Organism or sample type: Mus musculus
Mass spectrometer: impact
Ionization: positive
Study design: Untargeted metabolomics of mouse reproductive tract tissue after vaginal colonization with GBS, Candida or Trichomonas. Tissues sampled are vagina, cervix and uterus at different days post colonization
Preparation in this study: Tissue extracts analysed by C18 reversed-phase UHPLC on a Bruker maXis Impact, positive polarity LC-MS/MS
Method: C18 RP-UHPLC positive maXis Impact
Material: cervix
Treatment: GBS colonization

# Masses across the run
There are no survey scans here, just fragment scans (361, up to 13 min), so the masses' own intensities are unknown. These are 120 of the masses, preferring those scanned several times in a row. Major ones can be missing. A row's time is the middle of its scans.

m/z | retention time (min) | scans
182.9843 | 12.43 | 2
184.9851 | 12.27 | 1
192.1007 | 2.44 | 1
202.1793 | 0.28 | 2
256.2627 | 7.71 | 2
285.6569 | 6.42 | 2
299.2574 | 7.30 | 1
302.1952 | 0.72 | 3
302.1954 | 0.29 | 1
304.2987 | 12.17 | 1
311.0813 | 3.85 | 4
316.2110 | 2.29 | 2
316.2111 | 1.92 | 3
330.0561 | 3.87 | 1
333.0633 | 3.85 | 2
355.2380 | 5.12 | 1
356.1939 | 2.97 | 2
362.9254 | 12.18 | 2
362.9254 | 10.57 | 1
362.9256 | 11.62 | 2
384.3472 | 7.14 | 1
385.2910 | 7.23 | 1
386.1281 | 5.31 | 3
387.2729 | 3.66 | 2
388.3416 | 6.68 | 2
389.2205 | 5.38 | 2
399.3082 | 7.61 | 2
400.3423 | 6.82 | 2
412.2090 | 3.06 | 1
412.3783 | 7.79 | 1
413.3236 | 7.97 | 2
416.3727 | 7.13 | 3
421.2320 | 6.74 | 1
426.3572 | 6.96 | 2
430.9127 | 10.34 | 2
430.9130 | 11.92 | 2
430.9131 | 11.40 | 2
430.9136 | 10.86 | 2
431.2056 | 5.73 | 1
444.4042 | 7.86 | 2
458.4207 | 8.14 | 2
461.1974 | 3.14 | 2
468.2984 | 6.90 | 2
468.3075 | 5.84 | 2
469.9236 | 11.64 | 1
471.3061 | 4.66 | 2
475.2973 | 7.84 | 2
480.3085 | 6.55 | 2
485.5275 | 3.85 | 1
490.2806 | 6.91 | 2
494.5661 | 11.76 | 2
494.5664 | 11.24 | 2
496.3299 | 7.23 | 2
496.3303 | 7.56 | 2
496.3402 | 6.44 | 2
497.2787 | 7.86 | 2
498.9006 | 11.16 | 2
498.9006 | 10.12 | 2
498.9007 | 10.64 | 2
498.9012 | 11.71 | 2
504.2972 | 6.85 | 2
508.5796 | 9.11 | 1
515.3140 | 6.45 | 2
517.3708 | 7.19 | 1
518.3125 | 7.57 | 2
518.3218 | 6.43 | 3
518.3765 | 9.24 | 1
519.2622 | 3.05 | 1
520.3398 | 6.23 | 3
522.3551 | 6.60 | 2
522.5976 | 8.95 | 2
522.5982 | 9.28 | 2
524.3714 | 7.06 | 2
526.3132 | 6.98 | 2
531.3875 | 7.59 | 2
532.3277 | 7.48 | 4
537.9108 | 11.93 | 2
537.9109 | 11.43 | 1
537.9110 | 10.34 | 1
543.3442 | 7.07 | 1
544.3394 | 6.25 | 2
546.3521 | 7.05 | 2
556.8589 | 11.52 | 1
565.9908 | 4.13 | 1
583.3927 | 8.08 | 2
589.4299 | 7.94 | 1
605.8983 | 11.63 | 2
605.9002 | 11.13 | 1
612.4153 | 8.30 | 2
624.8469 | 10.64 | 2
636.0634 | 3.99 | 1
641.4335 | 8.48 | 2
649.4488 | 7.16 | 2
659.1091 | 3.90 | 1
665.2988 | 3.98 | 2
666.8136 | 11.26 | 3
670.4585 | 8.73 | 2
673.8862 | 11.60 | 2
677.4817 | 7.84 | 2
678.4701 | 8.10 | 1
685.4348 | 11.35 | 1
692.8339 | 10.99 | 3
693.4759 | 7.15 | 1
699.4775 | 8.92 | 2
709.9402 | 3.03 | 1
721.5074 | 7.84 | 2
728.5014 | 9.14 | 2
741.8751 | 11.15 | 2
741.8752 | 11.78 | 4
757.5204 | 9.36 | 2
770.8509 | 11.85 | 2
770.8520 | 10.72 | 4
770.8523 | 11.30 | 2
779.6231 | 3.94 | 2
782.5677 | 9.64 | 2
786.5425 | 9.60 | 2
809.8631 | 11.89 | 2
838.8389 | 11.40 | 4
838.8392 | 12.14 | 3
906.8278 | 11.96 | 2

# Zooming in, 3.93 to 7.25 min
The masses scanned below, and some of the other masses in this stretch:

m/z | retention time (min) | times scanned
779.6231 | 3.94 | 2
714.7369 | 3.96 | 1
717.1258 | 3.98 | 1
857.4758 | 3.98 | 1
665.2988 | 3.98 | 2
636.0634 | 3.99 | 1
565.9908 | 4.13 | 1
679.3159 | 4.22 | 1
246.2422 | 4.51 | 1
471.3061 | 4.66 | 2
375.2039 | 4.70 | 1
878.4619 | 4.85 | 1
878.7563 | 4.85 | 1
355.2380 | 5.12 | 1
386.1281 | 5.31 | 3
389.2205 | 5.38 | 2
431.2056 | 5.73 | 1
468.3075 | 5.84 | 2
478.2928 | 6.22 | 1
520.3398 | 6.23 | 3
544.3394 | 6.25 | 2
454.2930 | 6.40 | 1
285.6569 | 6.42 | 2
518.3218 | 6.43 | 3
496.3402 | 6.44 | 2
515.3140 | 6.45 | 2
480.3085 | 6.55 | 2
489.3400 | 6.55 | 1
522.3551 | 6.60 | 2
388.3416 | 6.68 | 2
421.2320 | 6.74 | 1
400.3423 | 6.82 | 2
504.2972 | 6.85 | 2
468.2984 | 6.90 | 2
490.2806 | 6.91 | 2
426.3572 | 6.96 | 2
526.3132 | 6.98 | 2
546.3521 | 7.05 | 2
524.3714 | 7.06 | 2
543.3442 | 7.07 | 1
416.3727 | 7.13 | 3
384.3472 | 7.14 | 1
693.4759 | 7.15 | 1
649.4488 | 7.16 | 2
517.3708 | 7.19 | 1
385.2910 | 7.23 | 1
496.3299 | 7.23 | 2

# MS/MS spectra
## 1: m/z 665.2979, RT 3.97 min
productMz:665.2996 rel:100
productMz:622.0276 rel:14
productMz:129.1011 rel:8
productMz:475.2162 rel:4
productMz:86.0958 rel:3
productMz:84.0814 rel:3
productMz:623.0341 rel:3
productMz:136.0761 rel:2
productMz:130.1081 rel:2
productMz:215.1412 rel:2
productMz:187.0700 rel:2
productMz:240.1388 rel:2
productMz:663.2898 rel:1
Fragments with one fitting formula: 136.0761 C8H10NO+, 86.0958 C5H12N+, 84.0814 C5H10N+. Often a marker: 136.0761 (tyrosine immonium), 86.0958 (leucine or isoleucine immonium), 84.0814 (lysine or pipecolate immonium); isomers are possible.

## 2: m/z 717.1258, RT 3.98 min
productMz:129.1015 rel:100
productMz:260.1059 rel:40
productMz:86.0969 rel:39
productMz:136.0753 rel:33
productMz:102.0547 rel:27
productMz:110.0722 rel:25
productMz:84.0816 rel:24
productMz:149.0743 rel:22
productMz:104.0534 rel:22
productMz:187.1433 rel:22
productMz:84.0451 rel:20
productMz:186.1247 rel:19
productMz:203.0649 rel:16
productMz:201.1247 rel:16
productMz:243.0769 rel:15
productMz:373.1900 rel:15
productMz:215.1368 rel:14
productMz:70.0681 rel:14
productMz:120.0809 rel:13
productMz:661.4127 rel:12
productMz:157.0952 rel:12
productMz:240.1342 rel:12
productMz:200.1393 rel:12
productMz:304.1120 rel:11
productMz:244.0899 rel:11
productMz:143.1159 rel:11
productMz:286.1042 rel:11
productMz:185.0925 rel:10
Fragments with one fitting formula: 120.0809 C8H10N+, 102.0547 C4H8NO2+, 86.0969 C5H12N+, 84.0451 C4H6NO+. Often a marker: 86.0969 (leucine or isoleucine immonium), 84.0451 (glutamate or glutamine fragment); isomers are possible.

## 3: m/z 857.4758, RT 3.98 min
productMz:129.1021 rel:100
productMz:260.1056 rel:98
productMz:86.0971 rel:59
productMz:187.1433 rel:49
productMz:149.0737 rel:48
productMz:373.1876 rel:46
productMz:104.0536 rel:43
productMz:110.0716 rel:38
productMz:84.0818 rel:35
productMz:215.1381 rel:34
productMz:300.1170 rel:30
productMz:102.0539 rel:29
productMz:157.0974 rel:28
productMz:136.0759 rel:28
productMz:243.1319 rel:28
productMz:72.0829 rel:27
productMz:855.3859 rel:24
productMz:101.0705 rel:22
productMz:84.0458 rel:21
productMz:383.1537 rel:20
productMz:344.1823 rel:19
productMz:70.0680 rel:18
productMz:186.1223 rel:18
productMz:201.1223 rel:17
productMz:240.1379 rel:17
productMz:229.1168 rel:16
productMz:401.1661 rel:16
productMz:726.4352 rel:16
Fragments with one fitting formula: 157.0974 C7H13N2O2+, 136.0759 C8H10NO+, 129.1021 C6H13N2O+, 101.0705 C4H9N2O+, 86.0971 C5H12N+. Often a marker: 136.0759 (tyrosine immonium), 86.0971 (leucine or isoleucine immonium); isomers are possible.

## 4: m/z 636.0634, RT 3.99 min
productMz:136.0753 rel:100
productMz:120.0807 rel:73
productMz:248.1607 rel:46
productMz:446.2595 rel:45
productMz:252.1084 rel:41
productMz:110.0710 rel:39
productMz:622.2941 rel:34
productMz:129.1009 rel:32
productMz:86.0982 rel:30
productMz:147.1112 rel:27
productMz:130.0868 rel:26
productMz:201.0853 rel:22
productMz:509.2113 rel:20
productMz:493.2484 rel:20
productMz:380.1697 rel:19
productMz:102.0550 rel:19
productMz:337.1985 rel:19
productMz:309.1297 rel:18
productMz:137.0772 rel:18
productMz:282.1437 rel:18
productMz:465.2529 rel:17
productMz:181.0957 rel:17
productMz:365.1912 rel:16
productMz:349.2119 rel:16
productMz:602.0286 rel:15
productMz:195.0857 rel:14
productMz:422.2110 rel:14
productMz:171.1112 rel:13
Fragments with one fitting formula: 130.0868 C6H12NO2+, 120.0807 C8H10N+, 110.0710 C5H8N3+, 102.0550 C4H8NO2+. Often a marker: 120.0807 (phenylalanine immonium), 110.0710 (histidine immonium); isomers are possible.

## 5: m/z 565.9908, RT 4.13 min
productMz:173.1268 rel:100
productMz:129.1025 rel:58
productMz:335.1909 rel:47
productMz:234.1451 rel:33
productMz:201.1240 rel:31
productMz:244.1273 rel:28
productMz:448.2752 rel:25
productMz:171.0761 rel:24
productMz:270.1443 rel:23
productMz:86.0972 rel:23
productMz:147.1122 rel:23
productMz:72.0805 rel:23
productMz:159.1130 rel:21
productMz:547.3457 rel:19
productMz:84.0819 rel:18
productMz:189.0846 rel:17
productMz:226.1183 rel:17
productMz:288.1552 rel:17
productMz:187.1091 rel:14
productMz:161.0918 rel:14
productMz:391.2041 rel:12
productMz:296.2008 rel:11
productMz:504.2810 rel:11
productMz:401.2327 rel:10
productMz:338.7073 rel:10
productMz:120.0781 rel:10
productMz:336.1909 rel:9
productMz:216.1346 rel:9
Fragments with one fitting formula: 171.0761 C7H11N2O3+, 161.0918 C6H13N2O3+, 159.1130 C7H15N2O2+, 147.1122 C6H15N2O2+, 129.1025 C6H13N2O+, 86.0972 C5H12N+, 72.0805 C4H10N+. Often a marker: 86.0972 (leucine or isoleucine immonium); isomers are possible.

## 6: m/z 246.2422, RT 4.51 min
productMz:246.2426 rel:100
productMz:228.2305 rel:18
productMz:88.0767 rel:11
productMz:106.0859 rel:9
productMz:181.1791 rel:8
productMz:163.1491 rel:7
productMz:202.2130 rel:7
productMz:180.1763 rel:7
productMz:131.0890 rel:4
Ion formula C14H32NO2+; adduct and structure open. A better scan would help confirm this.

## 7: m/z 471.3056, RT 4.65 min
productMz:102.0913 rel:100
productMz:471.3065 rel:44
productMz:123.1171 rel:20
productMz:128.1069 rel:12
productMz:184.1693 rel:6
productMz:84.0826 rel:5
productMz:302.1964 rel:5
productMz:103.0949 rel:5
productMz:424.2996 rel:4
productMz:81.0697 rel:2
C24H43N2O7+; most likely C24H42N2O7 as [M+H]+. No structure assigned. (p = 0.80).
Peak formulas, by exact mass:
- 102.0913: C5H12NO+
- 123.1171: C9H15+
- 128.1069: C7H14NO+
- 184.1693: C11H22NO+
- 302.1964: C15H28NO5+
- 471.3065: precursor

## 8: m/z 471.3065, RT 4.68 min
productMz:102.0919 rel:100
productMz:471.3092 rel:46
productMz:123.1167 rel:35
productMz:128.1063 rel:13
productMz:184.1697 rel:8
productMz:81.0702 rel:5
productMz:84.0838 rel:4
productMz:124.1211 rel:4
Tentative composition C24H43N2O7+. (p = 0.80).
Peak formulas, by exact mass:
- 81.0702: C6H9+
- 102.0919: C5H12NO+
- 123.1167: C9H15+
- 128.1063: C7H14NO+
- 184.1697: C11H22NO+
- 471.3092: precursor

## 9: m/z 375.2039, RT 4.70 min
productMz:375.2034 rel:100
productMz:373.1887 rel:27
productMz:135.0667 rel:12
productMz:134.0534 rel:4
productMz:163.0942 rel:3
Ion formula C22H28N2NaO2+; adduct and structure open. Another ion of the same compound would help confirm this.

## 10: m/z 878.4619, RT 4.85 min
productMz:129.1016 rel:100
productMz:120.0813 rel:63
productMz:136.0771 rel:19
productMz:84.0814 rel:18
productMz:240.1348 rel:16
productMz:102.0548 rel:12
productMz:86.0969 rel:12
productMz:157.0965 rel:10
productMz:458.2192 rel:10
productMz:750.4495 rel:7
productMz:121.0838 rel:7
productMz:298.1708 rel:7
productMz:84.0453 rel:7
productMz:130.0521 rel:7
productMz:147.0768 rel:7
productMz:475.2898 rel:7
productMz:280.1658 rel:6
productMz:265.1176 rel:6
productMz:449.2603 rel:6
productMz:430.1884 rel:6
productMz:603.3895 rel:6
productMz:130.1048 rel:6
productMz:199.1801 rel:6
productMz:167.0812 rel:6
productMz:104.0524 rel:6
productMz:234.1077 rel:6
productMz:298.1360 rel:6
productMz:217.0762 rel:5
Fragments with one fitting formula: 120.0813 C8H10N+, 102.0548 C4H8NO2+, 86.0969 C5H12N+, 84.0814 C5H10N+. Often a marker: 120.0813 (phenylalanine immonium), 84.0814 (lysine or pipecolate immonium); isomers are possible.

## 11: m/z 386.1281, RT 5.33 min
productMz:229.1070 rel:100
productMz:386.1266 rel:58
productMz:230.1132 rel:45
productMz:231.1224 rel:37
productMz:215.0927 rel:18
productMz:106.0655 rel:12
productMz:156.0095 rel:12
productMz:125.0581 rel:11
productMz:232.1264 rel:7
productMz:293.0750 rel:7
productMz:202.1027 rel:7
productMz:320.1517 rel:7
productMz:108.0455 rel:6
C18H20N5O3S+; most likely C18H19N5O3S as [M+H]+. No structure assigned.

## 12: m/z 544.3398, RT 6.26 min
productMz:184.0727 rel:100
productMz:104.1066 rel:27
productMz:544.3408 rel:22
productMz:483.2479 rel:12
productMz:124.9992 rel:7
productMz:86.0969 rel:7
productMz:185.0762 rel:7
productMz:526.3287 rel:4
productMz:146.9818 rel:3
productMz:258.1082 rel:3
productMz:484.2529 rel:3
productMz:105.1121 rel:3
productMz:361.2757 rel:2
Probably LPC 20:4, C28H50NO7P, as [M+H]+. (p = 0.73).
Peak formulas, by exact mass:
- 86.0969: C5H12N+
- 104.1066: C5H14NO+
- 124.9992: C2H6O4P+
- 184.0727: C5H15NO4P+
- 544.3408: precursor

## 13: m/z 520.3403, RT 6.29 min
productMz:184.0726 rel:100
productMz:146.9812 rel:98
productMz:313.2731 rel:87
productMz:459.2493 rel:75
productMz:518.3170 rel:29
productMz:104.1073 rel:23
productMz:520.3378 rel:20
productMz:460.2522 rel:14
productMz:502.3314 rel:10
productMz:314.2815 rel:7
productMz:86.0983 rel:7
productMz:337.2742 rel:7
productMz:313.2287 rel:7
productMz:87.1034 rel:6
A weak lead: LPC 18:2, C26H50NO7P, [M+H]+. (p = 0.53).
Peak formulas, by exact mass:
- 104.1073: C5H14NO+
- 184.0726: C5H15NO4P+
- 313.2731: C19H37O3+
- 337.2742: C21H37O3+
- 502.3314: C26H49NO6P+ loss of H2O
- 520.3378: precursor

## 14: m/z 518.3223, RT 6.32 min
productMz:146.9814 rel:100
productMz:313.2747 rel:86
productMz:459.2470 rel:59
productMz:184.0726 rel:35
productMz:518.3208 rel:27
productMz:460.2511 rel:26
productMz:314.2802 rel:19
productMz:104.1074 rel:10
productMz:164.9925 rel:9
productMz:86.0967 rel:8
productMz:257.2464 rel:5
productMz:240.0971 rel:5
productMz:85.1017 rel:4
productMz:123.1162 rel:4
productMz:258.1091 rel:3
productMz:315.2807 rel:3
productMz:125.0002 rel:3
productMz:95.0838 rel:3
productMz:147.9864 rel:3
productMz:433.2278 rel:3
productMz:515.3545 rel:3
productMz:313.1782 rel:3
A weak lead: LPC 16:0, C24H50NO7P, [M+Na]+. (p = 0.70).
Peak formulas, by exact mass:
- 85.1017: C6H13+
- 86.0967: C5H12N+
- 104.1074: C5H14NO+
- 146.9814: C2H5NaO4P+
- 164.9925: C2H7NaO5P+
- 257.2464: C16H33O2+
- 313.2747: C19H37O3+
- 459.2470: C21H41NaO7P+ loss of C3H9N
- 518.3208: precursor

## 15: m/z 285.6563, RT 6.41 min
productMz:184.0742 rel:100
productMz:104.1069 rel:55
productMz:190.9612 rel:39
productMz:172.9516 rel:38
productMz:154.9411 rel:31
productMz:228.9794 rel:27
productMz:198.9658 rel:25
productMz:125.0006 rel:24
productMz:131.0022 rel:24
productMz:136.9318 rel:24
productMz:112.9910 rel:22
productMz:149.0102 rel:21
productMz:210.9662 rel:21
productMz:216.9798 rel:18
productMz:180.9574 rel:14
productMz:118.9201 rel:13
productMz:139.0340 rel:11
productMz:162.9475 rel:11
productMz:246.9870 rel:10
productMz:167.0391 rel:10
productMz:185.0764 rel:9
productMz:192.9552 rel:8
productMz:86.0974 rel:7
Reads as inorganic or metal-containing ion. A better scan would help confirm this. (p = 0.63)

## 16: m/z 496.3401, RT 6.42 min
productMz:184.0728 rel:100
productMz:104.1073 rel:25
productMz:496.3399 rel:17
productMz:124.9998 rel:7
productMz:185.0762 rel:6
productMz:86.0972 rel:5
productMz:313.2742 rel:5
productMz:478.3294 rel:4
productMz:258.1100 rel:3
Appears at about the same time as scan 14, and together they fit one molecule, C24H50NO7P, as [M+Na]+ there and [M+H]+ here. Lipid: LPC 16:0 (C24H50NO7P, [M+H]+). The spectrum gives chain length, not branching or attachment site.
Peak formulas, by exact mass:
- 86.0972: C5H12N+
- 104.1073: C5H14NO+
- 124.9998: C2H6O4P+
- 184.0728: C5H15NO4P+
- 313.2742: C19H37O3+
- 496.3399: precursor

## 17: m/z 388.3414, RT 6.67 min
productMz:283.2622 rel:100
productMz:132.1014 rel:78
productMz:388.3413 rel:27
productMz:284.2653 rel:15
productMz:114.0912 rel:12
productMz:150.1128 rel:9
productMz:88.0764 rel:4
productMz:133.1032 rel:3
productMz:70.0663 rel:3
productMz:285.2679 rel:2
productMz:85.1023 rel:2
Likely 2-[bis(2-hydroxyethyl)amino]ethyl hexadecanoate, CCCCCCCCCCCCCCCC(=O)OCCN(CCO)CCO or a close isomer (C22H45NO4, [M+H]+). (p = 0.71). Likely class: Fatty Acyls.
Peak formulas, by exact mass:
- 88.0764: C4H10NO+
- 114.0912: C6H12NO+
- 132.1014: C6H14NO2+
- 150.1128: C6H16NO3+
- 283.2622: C18H35O2+
- 388.3413: precursor

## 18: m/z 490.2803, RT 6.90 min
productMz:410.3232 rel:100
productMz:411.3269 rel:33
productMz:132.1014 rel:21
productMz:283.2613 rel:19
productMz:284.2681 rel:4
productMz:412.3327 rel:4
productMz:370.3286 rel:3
C22H45NNaO7S+; most likely C22H45NO7S as [M+Na]+. No structure assigned. (p = 0.83).
Structure candidates for C22H45NO7S [M+Na]+, most likely first:
- 0.20 CCCCCCCCCCCCCCCC(=O)OCCN(CCO)CCOS(=O)(=O)O (in silico)
- 0.80 none of these
Peak formulas, by exact mass:
- 132.1014: C6H14NO2+
- 410.3232: C22H45NNaO4+ loss of SO3

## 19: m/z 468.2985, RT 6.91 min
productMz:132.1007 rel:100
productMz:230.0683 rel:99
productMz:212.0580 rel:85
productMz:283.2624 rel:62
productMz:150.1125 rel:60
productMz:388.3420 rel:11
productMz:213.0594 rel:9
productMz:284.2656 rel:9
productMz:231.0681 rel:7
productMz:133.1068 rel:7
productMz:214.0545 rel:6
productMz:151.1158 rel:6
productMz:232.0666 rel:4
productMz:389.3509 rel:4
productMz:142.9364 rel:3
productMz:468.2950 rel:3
Appears at about the same time as scan 18, and the two masses fit one molecule, C22H45NO7S, as [M+Na]+ there and [M+H]+ here. So this ion is probably C22H46NO7S+.
Structure candidates for C22H45NO7S [M+H]+, most likely first:
- 0.22 CCCCCCCCCCCCCCCC(=O)OCCN(CCO)CCOS(=O)(=O)O (in silico)
- 0.78 none of these
Peak formulas, by exact mass:
- 150.1125: C6H16NO3+
- 212.0580: C6H14NO5S+
- 230.0683: C6H16NO6S+
- 231.0681: C10H15O4S+
- 283.2624: C18H35O2+
- 388.3420: C22H46NO4+ loss of SO3
- 468.2950: precursor

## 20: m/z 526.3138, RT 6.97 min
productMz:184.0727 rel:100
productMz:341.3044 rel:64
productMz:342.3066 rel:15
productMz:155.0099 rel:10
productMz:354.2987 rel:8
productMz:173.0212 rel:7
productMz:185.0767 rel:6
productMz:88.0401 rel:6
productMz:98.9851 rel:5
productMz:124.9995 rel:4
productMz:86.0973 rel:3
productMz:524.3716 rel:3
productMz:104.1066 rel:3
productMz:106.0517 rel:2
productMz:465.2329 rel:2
A weak lead: LPS 18:0, C24H48NO9P, [M+H]+. (p = 0.58).
Peak formulas, by exact mass:
- 88.0401: C3H6NO2+
- 98.9851: H4O4P+
- 155.0099: C3H8O5P+
- 173.0212: C3H10O6P+
- 184.0727: C5H15NO4P+
- 341.3044: C21H41O3+
- 354.2987: C21H40NO3+

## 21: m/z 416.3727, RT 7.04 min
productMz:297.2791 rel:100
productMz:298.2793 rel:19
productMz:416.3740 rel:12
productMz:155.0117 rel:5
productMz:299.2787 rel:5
Tentative composition C24H50NO4+. (p = 0.75).
Structure candidates for C24H50NO4 [M]+, most likely first:
- 0.11 CCCCCCCCCCCCCCCCC(=O)OCC[N+](C)(CCO)CCO (in silico)
- 0.89 none of these
Peak formulas, by exact mass:
- 297.2791: C19H37O2+
- 416.3740: precursor

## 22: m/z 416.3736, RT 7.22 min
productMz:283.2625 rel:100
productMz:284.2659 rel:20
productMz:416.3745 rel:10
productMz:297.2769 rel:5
Tentative composition C24H50NO4+. A better scan would help confirm this. (p = 0.74).
Peak formulas, by exact mass:
- 283.2625: C18H35O2+
- 416.3745: precursor

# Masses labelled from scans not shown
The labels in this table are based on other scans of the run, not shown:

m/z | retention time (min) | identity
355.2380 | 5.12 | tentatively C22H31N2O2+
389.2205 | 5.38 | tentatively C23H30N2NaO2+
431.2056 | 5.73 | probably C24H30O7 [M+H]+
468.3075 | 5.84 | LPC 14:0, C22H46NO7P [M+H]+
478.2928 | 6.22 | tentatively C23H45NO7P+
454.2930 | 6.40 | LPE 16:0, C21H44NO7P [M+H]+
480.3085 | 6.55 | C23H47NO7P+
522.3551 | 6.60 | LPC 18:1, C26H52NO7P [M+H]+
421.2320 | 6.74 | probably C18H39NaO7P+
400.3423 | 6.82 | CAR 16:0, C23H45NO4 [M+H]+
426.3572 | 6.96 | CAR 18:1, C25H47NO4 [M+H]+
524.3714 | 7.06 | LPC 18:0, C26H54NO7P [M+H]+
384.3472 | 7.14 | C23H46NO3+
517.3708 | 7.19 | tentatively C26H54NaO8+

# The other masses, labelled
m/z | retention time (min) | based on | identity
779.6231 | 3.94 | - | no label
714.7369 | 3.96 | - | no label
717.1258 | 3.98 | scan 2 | no label
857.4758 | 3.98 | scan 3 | no label
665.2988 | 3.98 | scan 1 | no label
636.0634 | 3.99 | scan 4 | no label
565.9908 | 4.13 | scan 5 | no label
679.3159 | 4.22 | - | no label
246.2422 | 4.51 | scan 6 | probably C14H32NO2+
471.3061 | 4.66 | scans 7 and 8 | probably C24H42N2O7 [M+H]+
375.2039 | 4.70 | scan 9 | probably C22H28N2NaO2+
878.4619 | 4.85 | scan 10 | no label
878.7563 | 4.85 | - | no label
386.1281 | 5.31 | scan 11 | probably C18H19N5O3S [M+H]+
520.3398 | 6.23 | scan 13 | tentatively LPC 18:2, C26H50NO7P [M+H]+
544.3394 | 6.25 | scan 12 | likely LPC 20:4, C28H50NO7P [M+H]+
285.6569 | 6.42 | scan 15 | probably an inorganic or metal-containing ion
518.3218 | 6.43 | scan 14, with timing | probably [M+Na]+ of the molecule that gives 496.3402 (LPC 16:0)
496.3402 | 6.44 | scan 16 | LPC 16:0, C24H50NO7P [M+H]+
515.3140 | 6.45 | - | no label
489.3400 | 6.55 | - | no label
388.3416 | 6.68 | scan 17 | likely 2-[bis(2-hydroxyethyl)amino]ethyl hexadecanoate or an isomer, C22H45NO4 [M+H]+, usually a lab contaminant
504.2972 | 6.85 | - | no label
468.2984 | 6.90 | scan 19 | probably C22H45NO7S [M+H]+
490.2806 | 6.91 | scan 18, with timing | probably [M+Na]+ of the molecule that gives 468.2984 (C22H45NO7S)
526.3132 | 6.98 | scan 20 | tentatively LPS 18:0, C24H48NO9P [M+H]+
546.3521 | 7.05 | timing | probably [M+Na]+ of the molecule that gives 524.3714 (LPC 18:0)
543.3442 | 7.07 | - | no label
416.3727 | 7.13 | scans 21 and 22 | tentatively C24H50NO4+
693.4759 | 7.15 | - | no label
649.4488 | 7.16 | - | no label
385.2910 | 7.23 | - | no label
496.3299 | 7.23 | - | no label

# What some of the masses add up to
- At 6.44 min, 2 masses probably come from one molecule, LPC 16:0 (C24H50NO7P): 496.3402 [M+H]+ and 518.3218 [M+Na]+.
- At 6.90 min, 2 masses probably come from one molecule, C22H45NO7S: 468.2984 [M+H]+ and 490.2806 [M+Na]+.
- At 7.06 min, 2 masses probably come from one molecule, LPC 18:0 (C26H54NO7P): 524.3714 [M+H]+ and 546.3521 [M+Na]+.